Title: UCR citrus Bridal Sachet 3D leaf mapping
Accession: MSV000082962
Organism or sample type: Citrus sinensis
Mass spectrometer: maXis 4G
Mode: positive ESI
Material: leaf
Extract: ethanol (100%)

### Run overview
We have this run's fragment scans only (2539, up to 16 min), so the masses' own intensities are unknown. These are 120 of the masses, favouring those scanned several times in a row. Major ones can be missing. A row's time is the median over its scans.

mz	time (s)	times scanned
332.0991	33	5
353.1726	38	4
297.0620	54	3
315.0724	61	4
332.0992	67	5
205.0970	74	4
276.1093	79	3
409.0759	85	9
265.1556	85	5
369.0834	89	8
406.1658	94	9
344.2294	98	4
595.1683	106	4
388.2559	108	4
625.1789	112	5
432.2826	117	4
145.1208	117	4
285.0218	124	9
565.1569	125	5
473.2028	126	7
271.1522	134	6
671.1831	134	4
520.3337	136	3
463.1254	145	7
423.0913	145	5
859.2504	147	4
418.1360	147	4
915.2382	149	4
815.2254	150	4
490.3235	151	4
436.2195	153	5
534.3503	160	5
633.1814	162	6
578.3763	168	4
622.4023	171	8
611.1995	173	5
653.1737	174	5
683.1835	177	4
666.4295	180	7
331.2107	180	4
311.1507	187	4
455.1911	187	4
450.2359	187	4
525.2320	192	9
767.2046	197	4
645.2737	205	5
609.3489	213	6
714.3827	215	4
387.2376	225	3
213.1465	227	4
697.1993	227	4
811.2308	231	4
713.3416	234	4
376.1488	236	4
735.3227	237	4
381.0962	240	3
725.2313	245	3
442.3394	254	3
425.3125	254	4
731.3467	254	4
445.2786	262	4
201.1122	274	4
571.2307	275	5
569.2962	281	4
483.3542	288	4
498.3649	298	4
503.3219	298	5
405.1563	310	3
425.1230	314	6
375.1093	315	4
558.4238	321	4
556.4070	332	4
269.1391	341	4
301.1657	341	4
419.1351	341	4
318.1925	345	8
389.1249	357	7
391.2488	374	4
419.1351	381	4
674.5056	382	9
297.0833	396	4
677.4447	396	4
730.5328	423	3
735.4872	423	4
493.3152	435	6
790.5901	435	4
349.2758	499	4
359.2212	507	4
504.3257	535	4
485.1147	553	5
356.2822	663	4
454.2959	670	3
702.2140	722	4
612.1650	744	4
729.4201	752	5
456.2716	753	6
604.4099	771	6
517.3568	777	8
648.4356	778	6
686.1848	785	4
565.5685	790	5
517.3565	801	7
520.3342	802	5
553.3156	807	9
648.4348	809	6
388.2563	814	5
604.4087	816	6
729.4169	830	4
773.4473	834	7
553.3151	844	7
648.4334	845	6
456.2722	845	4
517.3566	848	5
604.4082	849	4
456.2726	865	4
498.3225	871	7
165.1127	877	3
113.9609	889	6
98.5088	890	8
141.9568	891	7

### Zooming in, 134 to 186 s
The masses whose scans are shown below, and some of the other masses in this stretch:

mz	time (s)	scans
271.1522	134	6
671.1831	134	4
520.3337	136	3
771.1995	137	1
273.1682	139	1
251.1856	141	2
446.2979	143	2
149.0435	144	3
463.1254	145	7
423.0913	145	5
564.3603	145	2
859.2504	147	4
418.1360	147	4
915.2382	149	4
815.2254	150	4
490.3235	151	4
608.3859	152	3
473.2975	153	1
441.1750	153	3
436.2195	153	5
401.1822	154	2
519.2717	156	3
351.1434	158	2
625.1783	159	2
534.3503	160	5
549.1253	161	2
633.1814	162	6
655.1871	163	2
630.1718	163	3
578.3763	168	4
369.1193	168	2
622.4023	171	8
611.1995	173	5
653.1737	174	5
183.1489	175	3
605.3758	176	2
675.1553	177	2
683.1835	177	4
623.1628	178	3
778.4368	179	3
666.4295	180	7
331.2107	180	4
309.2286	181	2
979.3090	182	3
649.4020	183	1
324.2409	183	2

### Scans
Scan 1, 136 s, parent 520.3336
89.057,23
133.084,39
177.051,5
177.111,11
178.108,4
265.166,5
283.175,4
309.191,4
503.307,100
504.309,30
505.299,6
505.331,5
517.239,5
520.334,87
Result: Losses from the precursor: NH3 to 503.307. [M+NH4]+ of C22H46O12; best candidate, uncertain: undecaethylene glycol, OCCOCCOCCOCCOCCOCCOCCOCCOCCOCCOCCO. A better scan would help confirm this.
Structure candidates for C22H46O12 [M+NH4]+, most likely first:
undecaethylene glycol, OCCOCCOCCOCCOCCOCCOCCOCCOCCOCCOCCO: 0.56
something else: 0.44

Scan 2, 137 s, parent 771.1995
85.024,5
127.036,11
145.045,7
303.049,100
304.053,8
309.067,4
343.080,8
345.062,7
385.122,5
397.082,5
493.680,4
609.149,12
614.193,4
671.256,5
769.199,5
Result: Losses from the precursor: C6H10O5 to 609.149. Fragments: 385.122 C28H17O2+, 343.080 C18H15O7+, 303.049 C15H11O7+. Ion C33H39O21+, likely [M+H]+ of C33H38O21; structure open.

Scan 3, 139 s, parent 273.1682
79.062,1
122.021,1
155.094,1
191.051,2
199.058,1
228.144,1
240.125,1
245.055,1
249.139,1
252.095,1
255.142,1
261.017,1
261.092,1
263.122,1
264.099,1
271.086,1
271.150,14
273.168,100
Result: Tentative composition C12H26NaO5+. This ion alone may not settle the call.

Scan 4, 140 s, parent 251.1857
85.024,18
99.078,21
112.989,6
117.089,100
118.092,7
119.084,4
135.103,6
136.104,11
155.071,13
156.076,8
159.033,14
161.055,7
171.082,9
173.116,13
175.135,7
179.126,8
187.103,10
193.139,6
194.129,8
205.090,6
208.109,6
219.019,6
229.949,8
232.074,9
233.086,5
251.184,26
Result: Ion C12H27O5+, likely [M+H]+ of C12H26O5; structure open. A better scan would help confirm this.
Structure candidates for C12H26O5 [M+H]+, most likely first:
Tetrapropylene glycol, CC(O)COC(C)COC(C)COC(C)CO: 0.13
CC(O)COC(C)COCC(C)OCC(C)O: 0.03
something else: 0.84

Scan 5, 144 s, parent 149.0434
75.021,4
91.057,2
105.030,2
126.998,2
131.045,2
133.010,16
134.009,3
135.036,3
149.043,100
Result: Tentative composition C5H9O5+. A better scan would help confirm this.

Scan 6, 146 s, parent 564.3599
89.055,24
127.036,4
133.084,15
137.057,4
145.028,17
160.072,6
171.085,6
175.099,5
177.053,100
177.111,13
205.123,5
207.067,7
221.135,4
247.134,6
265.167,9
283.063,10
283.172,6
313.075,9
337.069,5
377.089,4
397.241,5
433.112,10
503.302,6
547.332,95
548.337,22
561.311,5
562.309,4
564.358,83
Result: Losses from the precursor: NH3 to 547.332. Assigned product ions: 547.332 C24H51O13+, 177.053 C10H9O3+, 145.028 C9H5O2+. [M+NH4]+ of C24H50O13; best candidate, uncertain: dodecaethylene glycol, OCCOCCOCCOCCOCCOCCOCCOCCOCCOCCOCCOCCO. Likely class: Organooxygen compounds.
Structure candidates for C24H50O13 [M+NH4]+, most likely first:
dodecaethylene glycol, OCCOCCOCCOCCOCCOCCOCCOCCOCCOCCOCCOCCO: 0.69
something else: 0.31

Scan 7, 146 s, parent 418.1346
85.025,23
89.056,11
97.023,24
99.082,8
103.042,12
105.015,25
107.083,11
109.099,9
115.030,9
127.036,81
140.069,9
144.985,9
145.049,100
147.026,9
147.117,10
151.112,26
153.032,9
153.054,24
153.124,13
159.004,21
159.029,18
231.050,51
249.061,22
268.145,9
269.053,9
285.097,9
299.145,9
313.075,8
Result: Assigned product ions: 249.061 C9H13O8+, 231.050 C9H11O7+, 159.029 C6H7O5+, 153.054 C8H9O3+, 151.112 C10H15O+, 145.049 C6H9O4+. Ion C17H24NO11+, likely [M+NH4]+ of C17H20O11; structure open.

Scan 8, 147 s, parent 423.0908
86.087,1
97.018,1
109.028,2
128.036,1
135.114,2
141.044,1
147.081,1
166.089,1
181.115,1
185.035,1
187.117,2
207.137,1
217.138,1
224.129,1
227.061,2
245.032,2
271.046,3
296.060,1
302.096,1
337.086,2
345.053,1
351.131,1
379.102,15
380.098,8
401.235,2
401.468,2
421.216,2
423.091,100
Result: Comes out with scan 7, and together they fit one molecule, C17H20O11, as [M+NH4]+ there and [M+Na]+ here. The ion is then C17H20NaO11+.

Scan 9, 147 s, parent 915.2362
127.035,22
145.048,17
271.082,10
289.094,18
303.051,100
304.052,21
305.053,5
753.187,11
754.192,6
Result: Losses from the precursor: C6H10O5 to 753.187. Assigned ions: 303.051 C15H11O7+, 271.082 C12H15O7+, 145.048 C6H9O4+. Ion C39H47O25+, likely [M+H]+ of C39H46O25; structure open.

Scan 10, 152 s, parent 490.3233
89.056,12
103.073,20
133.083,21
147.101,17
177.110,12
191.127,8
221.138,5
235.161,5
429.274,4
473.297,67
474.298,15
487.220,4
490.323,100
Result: Losses from the precursor: NH3 to 473.297. [M+NH4]+ of C21H44O11; best candidate, uncertain: COCCOCCOCCOCCOCCOCCOCCOCCOCCOCCO. A better scan would help confirm this.
Structure candidates for C21H44O11 [M+NH4]+, most likely first:
COCCOCCOCCOCCOCCOCCOCCOCCOCCOCCO: 0.66
something else: 0.34

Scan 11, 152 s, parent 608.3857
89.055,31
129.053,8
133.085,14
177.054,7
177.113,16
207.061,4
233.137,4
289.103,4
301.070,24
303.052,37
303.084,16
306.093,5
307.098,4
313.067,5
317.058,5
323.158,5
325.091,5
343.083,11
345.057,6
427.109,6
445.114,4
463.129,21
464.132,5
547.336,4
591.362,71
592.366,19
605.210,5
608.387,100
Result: Tentative composition C26H58NO14+. A better scan would help confirm this.

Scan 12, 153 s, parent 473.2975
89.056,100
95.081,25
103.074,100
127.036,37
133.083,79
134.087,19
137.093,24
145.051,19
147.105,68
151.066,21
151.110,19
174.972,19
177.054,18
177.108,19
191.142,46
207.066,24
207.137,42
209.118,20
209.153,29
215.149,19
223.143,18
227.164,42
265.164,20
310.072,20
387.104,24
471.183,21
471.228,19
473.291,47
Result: Elutes with scan 10, and the two masses fit one molecule, C21H44O11, as [M+NH4]+ there and [M+H]+ here. The ion is then C21H45O11+.

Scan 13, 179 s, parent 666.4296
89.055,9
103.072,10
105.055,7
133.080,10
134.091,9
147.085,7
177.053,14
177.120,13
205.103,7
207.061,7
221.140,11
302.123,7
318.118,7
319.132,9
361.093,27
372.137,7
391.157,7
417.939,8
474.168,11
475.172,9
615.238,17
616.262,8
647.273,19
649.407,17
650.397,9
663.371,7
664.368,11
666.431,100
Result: Tentative composition C29H64NO15+. A better scan would help confirm this.

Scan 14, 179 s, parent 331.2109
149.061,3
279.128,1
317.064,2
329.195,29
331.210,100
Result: Tentative composition C15H32NaO6+. This ion alone may not settle the call.

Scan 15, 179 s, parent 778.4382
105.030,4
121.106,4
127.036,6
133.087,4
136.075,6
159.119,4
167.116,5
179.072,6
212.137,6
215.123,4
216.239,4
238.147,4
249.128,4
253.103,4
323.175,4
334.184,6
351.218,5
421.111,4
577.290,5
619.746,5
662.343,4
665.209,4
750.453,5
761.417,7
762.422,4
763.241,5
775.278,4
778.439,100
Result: Tentative composition C32H69NNaO18+. This ion alone may not settle the call.

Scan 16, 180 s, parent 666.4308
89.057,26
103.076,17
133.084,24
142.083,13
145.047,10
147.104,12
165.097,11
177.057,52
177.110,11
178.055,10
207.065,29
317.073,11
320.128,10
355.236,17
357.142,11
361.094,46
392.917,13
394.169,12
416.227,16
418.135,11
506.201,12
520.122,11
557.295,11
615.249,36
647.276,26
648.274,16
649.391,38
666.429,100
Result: Tentative composition C29H64NO15+. A better scan would help confirm this.

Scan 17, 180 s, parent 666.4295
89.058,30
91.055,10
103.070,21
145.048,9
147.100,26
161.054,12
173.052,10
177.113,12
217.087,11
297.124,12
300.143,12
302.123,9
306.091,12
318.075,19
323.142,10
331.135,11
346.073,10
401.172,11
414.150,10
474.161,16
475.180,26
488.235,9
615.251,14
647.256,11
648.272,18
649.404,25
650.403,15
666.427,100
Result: Losses from the precursor: NH3 to 649.404. Tentative composition C29H64NO15+. A better scan would help confirm this.

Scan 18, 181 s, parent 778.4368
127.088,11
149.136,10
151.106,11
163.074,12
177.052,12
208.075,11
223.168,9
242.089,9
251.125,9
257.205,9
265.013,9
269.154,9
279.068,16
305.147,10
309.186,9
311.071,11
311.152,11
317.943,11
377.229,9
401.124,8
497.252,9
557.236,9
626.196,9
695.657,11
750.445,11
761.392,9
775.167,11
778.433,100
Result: Losses from the precursor: CO to 750.445. Tentative composition C32H69NNaO18+. This ion alone may not settle the call.

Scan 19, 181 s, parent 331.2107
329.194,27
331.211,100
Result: Composition C15H32NaO6+; not identified further. This ion alone may not settle the call.

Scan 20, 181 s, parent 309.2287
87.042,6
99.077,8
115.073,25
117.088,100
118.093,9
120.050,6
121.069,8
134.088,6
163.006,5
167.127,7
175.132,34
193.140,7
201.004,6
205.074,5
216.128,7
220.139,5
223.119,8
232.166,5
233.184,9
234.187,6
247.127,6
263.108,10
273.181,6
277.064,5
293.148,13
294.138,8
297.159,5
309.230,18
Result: Tentative composition C15H33O6+. A better scan would help confirm this. Some main peaks are unassigned, so the spectrum may be mixed.

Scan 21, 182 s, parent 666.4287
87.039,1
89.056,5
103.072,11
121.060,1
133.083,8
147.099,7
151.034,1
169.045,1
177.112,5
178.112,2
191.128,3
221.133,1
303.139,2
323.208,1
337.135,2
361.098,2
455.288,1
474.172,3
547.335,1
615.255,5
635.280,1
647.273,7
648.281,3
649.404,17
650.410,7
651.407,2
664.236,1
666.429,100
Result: Losses from the precursor: NH3 to 649.404. Peaks explained: 649.404 C29H61O15+, 177.112 C8H17O4+. Ion C29H64NO15+, likely [M+NH4]+ of C29H60O15; structure open.

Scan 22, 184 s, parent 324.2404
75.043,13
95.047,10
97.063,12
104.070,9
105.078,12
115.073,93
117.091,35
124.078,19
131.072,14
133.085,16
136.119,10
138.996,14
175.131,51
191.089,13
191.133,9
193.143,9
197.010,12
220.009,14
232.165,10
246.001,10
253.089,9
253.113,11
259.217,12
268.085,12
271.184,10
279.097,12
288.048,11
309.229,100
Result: Small ions: 104.070 C4H10NO2+, 75.043 C3H7O2+. No formula scored well. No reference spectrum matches.

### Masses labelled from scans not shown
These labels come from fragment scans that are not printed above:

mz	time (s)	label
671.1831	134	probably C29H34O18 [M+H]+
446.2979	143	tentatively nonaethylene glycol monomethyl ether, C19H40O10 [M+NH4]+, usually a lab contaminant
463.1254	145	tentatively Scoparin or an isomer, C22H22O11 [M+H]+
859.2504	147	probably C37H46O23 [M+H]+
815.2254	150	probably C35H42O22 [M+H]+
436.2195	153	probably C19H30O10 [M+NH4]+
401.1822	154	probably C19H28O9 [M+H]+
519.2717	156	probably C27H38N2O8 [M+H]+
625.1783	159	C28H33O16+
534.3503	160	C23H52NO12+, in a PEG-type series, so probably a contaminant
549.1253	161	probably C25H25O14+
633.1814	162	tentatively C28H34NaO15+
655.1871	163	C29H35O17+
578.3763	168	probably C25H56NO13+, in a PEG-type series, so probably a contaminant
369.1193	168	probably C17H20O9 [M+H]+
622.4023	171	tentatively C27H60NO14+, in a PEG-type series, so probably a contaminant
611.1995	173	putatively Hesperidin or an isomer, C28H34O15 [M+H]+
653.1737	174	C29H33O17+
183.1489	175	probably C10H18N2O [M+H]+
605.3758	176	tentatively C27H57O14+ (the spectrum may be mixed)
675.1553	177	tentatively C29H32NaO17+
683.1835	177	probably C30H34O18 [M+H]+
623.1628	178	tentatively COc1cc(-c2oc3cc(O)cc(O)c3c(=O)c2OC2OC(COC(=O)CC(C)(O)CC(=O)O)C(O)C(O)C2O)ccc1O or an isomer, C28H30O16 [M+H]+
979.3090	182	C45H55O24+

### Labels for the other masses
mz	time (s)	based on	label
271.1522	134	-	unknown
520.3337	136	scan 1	tentatively undecaethylene glycol, C22H46O12 [M+NH4]+, usually a lab contaminant
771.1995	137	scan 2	probably C33H38O21 [M+H]+
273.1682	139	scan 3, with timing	probably [M+Na]+ of the molecule that gives 251.1856 (C12H26O5)
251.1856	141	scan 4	probably C12H26O5 [M+H]+
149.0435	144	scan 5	tentatively C5H9O5+
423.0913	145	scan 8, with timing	probably [M+Na]+ of the molecule that gives 418.1360 (C17H20O11)
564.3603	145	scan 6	tentatively dodecaethylene glycol, C24H50O13 [M+NH4]+, usually a lab contaminant
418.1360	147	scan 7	probably C17H20O11 [M+NH4]+
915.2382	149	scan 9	probably C39H46O25 [M+H]+
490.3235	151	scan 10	tentatively COCCOCCOCCOCCOCCOCCOCCOCCOCCOCCO, C21H44O11 [M+NH4]+, usually a lab contaminant
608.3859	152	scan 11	tentatively C26H58NO14+, in a PEG-type series, so probably a contaminant
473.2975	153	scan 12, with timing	probably [M+H]+ of the molecule that gives 490.3235 (tentatively COCCOCCOCCOCCOCCOCCOCCOCCOCCOCCO), usually a lab contaminant
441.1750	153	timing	probably [M+Na]+ of the molecule that gives 436.2195 (C19H30O10)
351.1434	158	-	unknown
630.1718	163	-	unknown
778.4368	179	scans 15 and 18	tentatively C32H69NNaO18+
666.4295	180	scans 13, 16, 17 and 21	probably C29H60O15 [M+NH4]+, in a PEG-type series, so probably a contaminant
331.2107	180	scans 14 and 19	tentatively C15H32NaO6+
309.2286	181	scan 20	tentatively C15H33O6+ (the spectrum may be mixed)
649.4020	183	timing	probably [M+H]+ of the molecule that gives 666.4295 (C29H60O15), in a PEG-type series, so probably a contaminant
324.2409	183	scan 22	unknown

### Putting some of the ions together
- At 141 s, 2 masses probably come from one molecule, C12H26O5: 251.1856 [M+H]+ and 273.1682 [M+Na]+.
- At 147 s, 2 masses probably come from one molecule, C17H20O11: 418.1360 [M+NH4]+ and 423.0913 [M+Na]+.
- At 151 s, 2 masses probably come from one molecule, tentatively COCCOCCOCCOCCOCCOCCOCCOCCOCCOCCO (C21H44O11), usually a lab contaminant: 490.3235 [M+NH4]+ and 473.2975 [M+H]+.
- At 153 s, 2 masses probably come from one molecule, C19H30O10: 436.2195 [M+NH4]+ and 441.1750 [M+Na]+.
- At 180 s, 2 masses probably come from one molecule, C29H60O15, in a PEG-type series, so probably a contaminant: 666.4295 [M+NH4]+ and 649.4020 [M+H]+.